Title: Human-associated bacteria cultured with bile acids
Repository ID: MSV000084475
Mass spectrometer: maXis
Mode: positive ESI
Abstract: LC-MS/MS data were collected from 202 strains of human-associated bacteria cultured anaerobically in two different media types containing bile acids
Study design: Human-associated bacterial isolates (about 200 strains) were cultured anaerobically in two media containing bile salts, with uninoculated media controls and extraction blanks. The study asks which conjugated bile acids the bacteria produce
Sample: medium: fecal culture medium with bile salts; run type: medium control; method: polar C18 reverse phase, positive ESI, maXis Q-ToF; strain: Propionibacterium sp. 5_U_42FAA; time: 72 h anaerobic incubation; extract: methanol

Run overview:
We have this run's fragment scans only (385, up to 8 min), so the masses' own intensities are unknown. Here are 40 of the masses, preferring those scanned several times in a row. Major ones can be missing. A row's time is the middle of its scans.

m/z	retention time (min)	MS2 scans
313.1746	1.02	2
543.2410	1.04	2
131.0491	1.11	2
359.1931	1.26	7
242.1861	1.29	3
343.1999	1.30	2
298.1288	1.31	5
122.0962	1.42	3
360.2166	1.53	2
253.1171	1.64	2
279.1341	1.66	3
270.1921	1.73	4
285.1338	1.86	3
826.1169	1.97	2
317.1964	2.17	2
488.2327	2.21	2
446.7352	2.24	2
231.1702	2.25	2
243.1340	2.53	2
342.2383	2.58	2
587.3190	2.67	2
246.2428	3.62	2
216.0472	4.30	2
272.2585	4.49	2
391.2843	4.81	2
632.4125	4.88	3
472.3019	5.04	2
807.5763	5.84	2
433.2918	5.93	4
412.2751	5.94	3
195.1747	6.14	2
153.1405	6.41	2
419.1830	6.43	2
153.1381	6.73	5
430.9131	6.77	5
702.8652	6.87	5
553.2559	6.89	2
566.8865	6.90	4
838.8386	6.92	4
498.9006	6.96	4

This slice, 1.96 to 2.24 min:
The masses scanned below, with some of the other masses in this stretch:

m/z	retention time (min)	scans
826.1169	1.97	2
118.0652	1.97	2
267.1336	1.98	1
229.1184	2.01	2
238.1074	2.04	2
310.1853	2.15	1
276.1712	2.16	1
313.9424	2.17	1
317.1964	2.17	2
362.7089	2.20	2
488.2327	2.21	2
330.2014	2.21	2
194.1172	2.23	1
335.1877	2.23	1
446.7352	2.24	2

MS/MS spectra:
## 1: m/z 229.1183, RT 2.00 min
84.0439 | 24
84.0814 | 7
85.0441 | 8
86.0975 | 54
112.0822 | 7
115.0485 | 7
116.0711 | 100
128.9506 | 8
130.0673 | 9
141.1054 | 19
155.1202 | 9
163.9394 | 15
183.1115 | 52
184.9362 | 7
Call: Ion formula C10H17N2O4+; adduct and structure open.

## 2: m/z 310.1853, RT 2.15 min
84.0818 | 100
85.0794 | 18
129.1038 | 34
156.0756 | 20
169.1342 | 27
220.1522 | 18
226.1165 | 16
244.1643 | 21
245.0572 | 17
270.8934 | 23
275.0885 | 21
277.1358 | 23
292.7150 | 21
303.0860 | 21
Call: Low-mass fragments fit 169.1342 C9H17N2O+.

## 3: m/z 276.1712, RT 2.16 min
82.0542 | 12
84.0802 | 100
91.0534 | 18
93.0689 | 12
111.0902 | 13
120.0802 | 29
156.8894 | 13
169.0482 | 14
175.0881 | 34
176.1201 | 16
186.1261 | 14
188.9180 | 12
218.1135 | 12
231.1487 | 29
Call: Tentative composition C15H22N3O2+.
Peaks: 84.0802 = C5H10N+ loss of C10H12N2O2; 91.0534 = C7H7+ loss of C8H15N3O2; 93.0689 = C7H9+ loss of C8H13N3O2; 120.0802 = C8H10N+ loss of C7H12N2O2; 176.1201 = C12H16O+•; 231.1487 = C14H19N2O+ loss of CH3NO

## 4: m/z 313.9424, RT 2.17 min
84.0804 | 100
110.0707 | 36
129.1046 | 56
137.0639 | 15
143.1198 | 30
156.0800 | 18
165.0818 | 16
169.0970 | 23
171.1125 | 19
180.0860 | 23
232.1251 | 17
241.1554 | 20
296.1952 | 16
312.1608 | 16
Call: Low-mass fragments fit 110.0707 C5H8N3+, 84.0804 C5H10N+.

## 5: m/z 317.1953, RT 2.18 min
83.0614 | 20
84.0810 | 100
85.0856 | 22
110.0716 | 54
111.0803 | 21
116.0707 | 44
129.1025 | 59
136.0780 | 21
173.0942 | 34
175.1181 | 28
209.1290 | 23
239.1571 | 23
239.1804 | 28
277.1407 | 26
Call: Low-mass fragments fit 129.1025 C6H13N2O+, 116.0707 C5H10NO2+, 84.0810 C5H10N+.

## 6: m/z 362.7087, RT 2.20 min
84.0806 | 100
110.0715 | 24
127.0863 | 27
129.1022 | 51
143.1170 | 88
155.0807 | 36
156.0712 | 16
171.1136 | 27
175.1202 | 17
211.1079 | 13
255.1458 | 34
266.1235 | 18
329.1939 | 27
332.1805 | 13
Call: Low-mass fragments fit 84.0806 C5H10N+.

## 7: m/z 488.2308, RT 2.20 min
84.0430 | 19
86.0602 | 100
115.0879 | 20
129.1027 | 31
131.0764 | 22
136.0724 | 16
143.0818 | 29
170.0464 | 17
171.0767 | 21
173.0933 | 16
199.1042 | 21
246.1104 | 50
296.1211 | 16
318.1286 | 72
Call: Tentative composition C24H34N5O4S+. This scan alone may not settle the call.
Peaks: 86.0602 = C4H8NO+; 129.1027 = C6H13N2O+; 136.0724 = C3H10N3O3+; 143.0818 = C6H11N2O2+; 171.0767 = C7H11N2O3+; 246.1104 = C12H14N4O2+•; 296.1211 = C17H18N3S+ loss of C7H16N2O4
Candidates for C24H33N5O4S [M+H]+, with the chance of each: 31% Cc1ncsc1-c1ccc(CNC(=O)C2CC(O)CN2C(=O)C(NC(=O)CN)C(C)(C)C)cc1; 69% other

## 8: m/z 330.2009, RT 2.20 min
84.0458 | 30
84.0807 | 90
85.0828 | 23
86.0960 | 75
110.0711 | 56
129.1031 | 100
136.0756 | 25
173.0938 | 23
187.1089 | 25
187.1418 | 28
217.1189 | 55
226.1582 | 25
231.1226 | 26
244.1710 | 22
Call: Tentative composition C15H28N3O5+. This scan alone may not settle the call.
Peaks: 84.0807 = C5H10N+; 86.0960 = C5H12N+; 110.0711 = C5H8N3+; 129.1031 = C6H13N2O+; 136.0756 = C8H10NO+ loss of C7H18N2O4; 173.0938 = C10H11N3+•; 217.1189 = C9H17N2O4+ loss of C6H11NO; 231.1226 = C11H19O5+ loss of C4H9N3
Candidates for C15H27N3O5 [M+H]+, with the chance of each: 14% Leu-Pro-Thr, CC(C)CC(N)C(=O)N1CCCC1C(=O)NC(C(=O)O)C(C)O; 7% Ile-Pro-Thr, CCC(C)C(N)C(=O)N1CCCC1C(=O)NC(C(=O)O)C(C)O; 79% other

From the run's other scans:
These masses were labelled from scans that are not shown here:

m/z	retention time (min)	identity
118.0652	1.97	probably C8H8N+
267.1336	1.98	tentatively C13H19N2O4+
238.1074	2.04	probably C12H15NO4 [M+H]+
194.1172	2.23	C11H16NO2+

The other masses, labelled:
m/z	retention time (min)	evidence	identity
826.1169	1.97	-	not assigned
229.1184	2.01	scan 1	probably C10H17N2O4+
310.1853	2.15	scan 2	not assigned
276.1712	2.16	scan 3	tentatively C15H22N3O2+
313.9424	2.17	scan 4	not assigned
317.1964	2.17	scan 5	not assigned
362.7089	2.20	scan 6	not assigned
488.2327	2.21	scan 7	tentatively C24H34N5O4S+
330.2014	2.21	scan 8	tentatively C15H28N3O5+
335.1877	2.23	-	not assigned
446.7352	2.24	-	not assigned